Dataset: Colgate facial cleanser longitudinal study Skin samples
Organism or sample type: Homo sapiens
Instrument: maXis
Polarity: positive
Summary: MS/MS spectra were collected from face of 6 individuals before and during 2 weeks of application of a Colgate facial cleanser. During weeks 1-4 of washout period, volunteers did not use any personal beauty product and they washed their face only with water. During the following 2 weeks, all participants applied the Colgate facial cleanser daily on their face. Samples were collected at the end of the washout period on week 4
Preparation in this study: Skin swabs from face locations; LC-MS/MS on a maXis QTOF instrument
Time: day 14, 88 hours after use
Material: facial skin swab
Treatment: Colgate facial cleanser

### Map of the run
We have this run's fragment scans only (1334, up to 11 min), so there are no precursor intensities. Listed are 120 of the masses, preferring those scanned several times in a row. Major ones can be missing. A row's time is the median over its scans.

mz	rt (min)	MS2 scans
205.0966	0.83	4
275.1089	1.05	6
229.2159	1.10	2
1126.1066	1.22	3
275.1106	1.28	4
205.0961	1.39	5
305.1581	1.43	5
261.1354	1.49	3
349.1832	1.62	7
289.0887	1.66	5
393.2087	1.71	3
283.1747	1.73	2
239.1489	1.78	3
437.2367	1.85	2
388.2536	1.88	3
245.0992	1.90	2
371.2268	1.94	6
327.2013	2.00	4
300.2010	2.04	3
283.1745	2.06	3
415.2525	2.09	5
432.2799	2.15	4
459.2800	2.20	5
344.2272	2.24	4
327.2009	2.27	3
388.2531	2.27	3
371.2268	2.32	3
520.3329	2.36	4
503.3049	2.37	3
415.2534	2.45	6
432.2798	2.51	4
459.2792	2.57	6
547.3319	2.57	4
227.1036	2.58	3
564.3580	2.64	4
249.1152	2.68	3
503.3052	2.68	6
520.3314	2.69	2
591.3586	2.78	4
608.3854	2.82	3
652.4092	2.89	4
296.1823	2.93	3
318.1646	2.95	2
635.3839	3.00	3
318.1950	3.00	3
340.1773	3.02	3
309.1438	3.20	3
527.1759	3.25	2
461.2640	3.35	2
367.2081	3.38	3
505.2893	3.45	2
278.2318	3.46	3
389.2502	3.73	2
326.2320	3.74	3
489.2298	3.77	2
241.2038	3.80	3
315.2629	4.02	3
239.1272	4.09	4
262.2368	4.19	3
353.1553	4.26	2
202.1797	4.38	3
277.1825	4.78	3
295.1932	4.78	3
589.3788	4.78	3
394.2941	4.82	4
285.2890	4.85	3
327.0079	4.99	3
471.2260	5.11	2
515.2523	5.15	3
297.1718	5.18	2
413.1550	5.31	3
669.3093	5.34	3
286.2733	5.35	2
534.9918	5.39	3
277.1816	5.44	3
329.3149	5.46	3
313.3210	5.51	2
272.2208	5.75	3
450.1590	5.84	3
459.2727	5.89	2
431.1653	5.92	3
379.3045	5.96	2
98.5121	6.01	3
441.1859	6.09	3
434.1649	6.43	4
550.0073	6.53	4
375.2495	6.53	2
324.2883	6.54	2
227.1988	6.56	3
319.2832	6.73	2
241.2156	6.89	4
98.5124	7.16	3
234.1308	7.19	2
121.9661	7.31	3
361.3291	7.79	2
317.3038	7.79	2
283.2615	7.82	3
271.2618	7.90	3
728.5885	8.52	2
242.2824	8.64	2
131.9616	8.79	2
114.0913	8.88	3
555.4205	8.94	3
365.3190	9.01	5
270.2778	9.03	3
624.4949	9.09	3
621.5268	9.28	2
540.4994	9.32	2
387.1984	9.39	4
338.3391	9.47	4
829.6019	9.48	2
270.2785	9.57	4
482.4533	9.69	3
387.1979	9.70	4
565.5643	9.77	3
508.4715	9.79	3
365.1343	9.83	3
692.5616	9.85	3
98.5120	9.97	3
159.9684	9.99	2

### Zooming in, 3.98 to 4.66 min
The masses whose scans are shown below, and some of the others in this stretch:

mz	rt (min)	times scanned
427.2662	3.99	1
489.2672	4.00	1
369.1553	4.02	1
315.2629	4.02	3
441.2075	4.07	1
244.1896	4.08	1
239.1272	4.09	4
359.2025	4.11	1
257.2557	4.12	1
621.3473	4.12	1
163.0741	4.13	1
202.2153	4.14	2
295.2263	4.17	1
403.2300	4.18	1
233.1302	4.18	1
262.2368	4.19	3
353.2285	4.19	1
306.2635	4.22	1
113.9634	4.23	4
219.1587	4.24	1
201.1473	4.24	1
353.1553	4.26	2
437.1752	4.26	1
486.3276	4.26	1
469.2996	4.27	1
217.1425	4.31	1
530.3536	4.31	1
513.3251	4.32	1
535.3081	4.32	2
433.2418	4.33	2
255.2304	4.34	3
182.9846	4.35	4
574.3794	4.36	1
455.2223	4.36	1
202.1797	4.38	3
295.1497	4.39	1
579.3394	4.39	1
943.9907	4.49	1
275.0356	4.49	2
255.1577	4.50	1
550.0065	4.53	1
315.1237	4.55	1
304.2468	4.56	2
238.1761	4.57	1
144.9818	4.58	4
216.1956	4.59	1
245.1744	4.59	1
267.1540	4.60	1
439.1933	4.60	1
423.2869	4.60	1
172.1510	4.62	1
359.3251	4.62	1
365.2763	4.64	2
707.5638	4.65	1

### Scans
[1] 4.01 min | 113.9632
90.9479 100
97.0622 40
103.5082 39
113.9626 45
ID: Reads as iron adduct ion (FeC2H4NO+). This scan alone may not settle the call.

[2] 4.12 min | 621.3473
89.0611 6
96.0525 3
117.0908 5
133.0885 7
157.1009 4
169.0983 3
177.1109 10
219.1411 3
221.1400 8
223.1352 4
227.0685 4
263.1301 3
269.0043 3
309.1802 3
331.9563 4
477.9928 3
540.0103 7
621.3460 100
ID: Small ions: 157.1009 C12H13+. No formula scored well. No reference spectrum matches.

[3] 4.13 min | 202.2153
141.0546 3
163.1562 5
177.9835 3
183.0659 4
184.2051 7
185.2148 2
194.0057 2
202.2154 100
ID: Tentative composition C12H28NO+.

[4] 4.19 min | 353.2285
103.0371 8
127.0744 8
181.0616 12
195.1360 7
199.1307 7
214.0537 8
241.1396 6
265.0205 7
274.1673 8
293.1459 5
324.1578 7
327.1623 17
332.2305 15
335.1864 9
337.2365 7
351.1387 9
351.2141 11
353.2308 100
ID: Tentative composition C20H33O5+. This scan alone may not settle the call.

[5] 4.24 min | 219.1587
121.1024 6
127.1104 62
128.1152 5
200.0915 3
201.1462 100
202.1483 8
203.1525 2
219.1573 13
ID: The ion is C11H23O4+. This scan alone may not settle the call.

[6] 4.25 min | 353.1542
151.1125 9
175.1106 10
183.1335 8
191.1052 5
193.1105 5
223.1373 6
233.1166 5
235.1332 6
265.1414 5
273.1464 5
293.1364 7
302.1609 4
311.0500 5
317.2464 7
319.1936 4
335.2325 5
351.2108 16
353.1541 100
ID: Tentative composition C16H26NaO7+. This scan alone may not settle the call.

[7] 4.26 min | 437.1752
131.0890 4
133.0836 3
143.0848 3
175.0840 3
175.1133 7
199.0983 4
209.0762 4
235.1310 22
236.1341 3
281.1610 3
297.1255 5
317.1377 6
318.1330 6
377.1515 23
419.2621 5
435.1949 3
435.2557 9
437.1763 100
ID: Tentative composition C20H30NaO9+. This scan alone may not settle the call.

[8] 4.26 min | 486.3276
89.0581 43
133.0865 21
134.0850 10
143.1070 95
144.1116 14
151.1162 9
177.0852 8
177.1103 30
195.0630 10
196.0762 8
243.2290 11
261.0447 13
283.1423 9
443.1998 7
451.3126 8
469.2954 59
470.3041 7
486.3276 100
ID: Tentative composition C22H48NO10+. This ion alone may not settle the call.

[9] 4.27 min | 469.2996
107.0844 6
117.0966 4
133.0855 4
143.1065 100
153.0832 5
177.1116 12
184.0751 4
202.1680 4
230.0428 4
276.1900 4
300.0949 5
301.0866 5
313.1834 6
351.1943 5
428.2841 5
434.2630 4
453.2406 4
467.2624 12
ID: Tentative composition C22H45O10+.
Possible structures for C22H44O10 [M+H]+ (probability): CCC(C)(C)C(=O)OCCOCCOCCOCCOCCOCCOCCOCCO: 0.14 | CCCCCC(=O)OCCOCCOCCOCCOCCOCCOCCOCCO: 0.05 | not listed: 0.81
Assigned peaks: 107.0844 C8H11+ | 133.0855 C6H13O3+ | 143.1065 C8H15O2+ | 177.1116 C8H17O4+ | 313.1834 C13H29O8+

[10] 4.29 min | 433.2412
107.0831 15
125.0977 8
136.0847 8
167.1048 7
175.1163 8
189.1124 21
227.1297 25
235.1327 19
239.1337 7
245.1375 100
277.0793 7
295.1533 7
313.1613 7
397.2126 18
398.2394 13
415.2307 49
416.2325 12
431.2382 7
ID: Tentative composition C21H37O9+.
Assigned peaks: 189.1124 C9H17O4+ | 235.1327 C14H19O3+ | 245.1375 C12H21O5+ | 415.2307 C21H35O8+ (H2O lost)

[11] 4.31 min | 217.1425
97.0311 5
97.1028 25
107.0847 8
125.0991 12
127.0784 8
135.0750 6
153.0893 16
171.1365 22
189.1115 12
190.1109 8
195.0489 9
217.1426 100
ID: The ion is C11H21O4+. This scan alone may not settle the call.

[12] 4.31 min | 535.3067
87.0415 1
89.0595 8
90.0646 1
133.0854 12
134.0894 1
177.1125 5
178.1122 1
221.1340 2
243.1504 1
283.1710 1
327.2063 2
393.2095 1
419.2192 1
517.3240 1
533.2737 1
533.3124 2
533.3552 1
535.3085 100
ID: Tentative composition C24H48NaO11+. This ion alone may not settle the call.
Assigned peaks: 89.0595 C4H9O2+ | 133.0854 C6H13O3+ | 177.1125 C8H17O4+ | 221.1340 C17H17+ | 283.1710 C19H23O2+ | 535.3085 C24H48NaO11+ precursor

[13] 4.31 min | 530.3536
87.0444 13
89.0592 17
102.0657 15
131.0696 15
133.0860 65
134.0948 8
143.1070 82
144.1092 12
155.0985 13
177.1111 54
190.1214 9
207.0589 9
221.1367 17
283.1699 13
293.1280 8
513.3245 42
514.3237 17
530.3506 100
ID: Tentative composition C24H52NO11+.
Assigned peaks: 87.0444 C4H7O2+ | 89.0592 C4H9O2+ | 131.0696 C6H11O3+ | 133.0860 C6H13O3+ | 143.1070 C8H15O2+ | 177.1111 C8H17O4+ | 190.1214 C12H16NO+ | 221.1367 C10H21O5+ | 283.1699 C19H23O2+ | 513.3245 C24H49O11+ (NH3 lost) | 514.3237 C23H48NO11+ (CH4 lost) | 530.3506 C24H52NO11+ precursor

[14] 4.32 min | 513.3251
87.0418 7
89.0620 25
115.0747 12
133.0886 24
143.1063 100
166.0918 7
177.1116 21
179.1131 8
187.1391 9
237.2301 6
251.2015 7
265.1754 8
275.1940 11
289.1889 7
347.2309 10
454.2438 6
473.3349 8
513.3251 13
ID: Tentative composition C24H49O11+. This ion alone may not settle the call.
Assigned peaks: 115.0747 C6H11O2+ | 143.1063 C8H15O2+ | 177.1116 C8H17O4+ | 251.2015 C16H27O2+ | 513.3251 C24H49O11+ precursor

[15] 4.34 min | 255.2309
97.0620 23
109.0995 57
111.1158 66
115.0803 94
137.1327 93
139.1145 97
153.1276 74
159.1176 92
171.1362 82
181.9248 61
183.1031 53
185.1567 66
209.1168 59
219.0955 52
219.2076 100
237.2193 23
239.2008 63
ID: Precursor loses H2O to 237.2193. Small ions: 137.1327 C10H17+, 111.1158 C8H15+. No formula scored well. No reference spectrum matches.

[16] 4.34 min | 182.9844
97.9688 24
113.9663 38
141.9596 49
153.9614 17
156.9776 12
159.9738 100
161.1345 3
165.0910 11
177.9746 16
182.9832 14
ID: Reads as inorganic or metal-containing ion.

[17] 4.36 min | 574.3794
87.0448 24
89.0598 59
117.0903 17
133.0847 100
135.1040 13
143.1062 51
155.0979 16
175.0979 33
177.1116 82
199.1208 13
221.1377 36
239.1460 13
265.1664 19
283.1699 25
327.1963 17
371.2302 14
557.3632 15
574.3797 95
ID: Small ions: 89.0598 C4H9O2+, 87.0448 C4H7O2+. Often a marker: 89.0598 (polyethylene glycol unit); isomers are possible. No formula scored well. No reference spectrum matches.

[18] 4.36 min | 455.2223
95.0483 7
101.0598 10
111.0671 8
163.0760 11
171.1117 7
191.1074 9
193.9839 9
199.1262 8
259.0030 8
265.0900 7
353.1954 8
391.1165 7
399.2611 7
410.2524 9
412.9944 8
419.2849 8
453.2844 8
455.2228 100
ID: Tentative composition C21H36NaO9+. This ion alone may not settle the call.

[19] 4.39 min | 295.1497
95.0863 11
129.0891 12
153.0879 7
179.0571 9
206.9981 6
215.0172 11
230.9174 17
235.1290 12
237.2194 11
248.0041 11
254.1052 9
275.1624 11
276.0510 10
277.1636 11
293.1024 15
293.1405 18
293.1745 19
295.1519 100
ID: Tentative composition C14H24NaO5+. This spectrum alone may not be enough to confirm it.

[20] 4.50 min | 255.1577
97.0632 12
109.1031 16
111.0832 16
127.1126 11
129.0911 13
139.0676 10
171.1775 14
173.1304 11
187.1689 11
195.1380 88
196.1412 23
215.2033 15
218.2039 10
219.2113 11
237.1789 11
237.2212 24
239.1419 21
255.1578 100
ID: Tentative composition C14H23O4+. This scan alone may not settle the call.

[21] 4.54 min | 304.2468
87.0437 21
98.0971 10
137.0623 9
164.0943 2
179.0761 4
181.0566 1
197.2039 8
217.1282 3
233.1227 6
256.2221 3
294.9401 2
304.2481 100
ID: Small ions: 98.0971 C6H12N+, 87.0437 C4H7O2+. No formula scored well. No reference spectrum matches.

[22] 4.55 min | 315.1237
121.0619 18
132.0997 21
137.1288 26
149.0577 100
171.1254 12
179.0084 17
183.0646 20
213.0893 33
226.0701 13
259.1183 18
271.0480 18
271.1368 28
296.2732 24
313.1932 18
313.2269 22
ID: Tentative composition C18H19O5+. This scan alone may not settle the call. Some main peaks are unassigned, so the spectrum may be mixed.

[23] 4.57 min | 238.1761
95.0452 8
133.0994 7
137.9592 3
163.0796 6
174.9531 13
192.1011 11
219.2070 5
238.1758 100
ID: The ion is C12H25NNaO2+. This ion alone may not settle the call.

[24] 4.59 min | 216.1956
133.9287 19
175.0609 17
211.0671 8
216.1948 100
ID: Tentative composition C12H26NO2+.

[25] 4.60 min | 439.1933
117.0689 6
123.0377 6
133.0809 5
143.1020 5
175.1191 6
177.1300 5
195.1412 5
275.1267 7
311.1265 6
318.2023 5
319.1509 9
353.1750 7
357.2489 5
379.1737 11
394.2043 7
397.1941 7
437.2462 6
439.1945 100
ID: Precursor loses C2H4O2 to 379.1737. No formula scored well. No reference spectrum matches.

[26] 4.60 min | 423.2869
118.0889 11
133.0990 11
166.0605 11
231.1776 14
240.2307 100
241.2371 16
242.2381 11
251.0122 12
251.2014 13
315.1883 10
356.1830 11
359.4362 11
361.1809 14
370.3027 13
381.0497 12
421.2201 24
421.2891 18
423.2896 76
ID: Likely CCCCCCCCCCCC(=O)NCCC[N+](C)(C)CC(O)CS(=O)(=O)[O-] or a close isomer (C20H42N2O5S, [M+H]+).

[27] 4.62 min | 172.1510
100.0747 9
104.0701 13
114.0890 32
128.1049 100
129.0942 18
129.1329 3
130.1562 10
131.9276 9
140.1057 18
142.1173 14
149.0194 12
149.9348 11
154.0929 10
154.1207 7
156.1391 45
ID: No formula scored well. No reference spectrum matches.

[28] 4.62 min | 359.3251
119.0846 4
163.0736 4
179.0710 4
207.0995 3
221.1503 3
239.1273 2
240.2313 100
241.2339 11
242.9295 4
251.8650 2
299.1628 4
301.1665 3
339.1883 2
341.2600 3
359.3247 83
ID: [M]+ of C20H43N2O3; a weak lead is CCCCCCCCCCCC(=O)NCCC[N+](C)(C)CC(O)CO or something close to it. Class: Fatty Acyls. This scan alone may not settle the call.
Assigned peaks: 240.2313 C15H30NO+ | 359.3247 C20H43N2O3+ precursor

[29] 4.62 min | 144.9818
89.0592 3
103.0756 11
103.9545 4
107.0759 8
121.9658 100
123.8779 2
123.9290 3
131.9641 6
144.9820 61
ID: Reads as iron adduct ion (FeC3H7NO2+).

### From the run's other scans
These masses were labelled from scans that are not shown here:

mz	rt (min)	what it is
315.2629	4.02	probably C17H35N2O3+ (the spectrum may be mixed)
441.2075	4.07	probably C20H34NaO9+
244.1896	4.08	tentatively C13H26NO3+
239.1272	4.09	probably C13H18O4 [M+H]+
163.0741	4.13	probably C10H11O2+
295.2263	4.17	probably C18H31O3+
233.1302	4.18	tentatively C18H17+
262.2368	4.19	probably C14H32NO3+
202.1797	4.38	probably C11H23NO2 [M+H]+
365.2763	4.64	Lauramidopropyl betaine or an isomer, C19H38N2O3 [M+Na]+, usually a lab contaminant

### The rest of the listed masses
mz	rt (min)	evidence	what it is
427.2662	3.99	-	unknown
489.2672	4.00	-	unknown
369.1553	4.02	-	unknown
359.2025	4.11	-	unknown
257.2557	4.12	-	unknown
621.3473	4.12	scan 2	unknown
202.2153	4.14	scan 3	tentatively C12H28NO+
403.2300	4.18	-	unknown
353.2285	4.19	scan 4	tentatively C20H33O5+
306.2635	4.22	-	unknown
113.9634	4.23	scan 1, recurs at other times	probably an iron adduct ion (perhaps background, or a peak's tail)
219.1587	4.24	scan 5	probably C11H23O4+
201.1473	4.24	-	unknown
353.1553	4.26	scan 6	tentatively C16H26NaO7+
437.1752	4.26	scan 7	tentatively C20H30NaO9+
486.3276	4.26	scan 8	tentatively C22H48NO10+
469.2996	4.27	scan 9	tentatively C22H45O10+
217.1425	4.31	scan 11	probably C11H21O4+
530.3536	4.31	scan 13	tentatively C24H52NO11+
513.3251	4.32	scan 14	tentatively C24H49O11+
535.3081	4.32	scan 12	tentatively C24H48NaO11+
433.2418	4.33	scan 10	tentatively C21H37O9+
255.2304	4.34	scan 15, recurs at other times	unknown (perhaps background, or a peak's tail)
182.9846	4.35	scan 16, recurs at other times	probably an inorganic or metal-containing ion (perhaps background, or a peak's tail)
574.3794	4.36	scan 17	unknown
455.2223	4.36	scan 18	tentatively C21H36NaO9+
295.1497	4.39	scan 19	tentatively C14H24NaO5+
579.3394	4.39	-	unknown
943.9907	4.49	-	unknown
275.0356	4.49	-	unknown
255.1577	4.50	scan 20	tentatively C14H23O4+
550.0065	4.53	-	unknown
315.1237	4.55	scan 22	tentatively C18H19O5+ (the spectrum may be mixed)
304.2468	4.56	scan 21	unknown
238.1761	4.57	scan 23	probably C12H25NNaO2+
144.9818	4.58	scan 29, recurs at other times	probably an iron adduct ion (perhaps background, or a peak's tail)
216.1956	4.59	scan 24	tentatively C12H26NO2+
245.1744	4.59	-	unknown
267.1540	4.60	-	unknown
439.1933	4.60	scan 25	unknown
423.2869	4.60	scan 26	likely CCCCCCCCCCCC(=O)NCCC[N+](C)(C)CC(O)CS(=O)(=O)[O-] or an isomer, C20H42N2O5S [M+H]+, usually a lab contaminant
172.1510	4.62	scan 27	unknown
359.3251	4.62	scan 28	tentatively CCCCCCCCCCCC(=O)NCCC[N+](C)(C)CC(O)CO or an isomer, C20H43N2O3 [M]+, usually a lab contaminant
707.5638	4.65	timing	probably [2M+Na]+ of the molecule that gives 365.2763 (Lauramidopropyl betaine or an isomer), usually a lab contaminant

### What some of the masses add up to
- At 4.64 min, 2 masses probably come from one molecule, Lauramidopropyl betaine or an isomer (C19H38N2O3), usually a lab contaminant: 365.2763 [M+Na]+ and 707.5638 [2M+Na]+.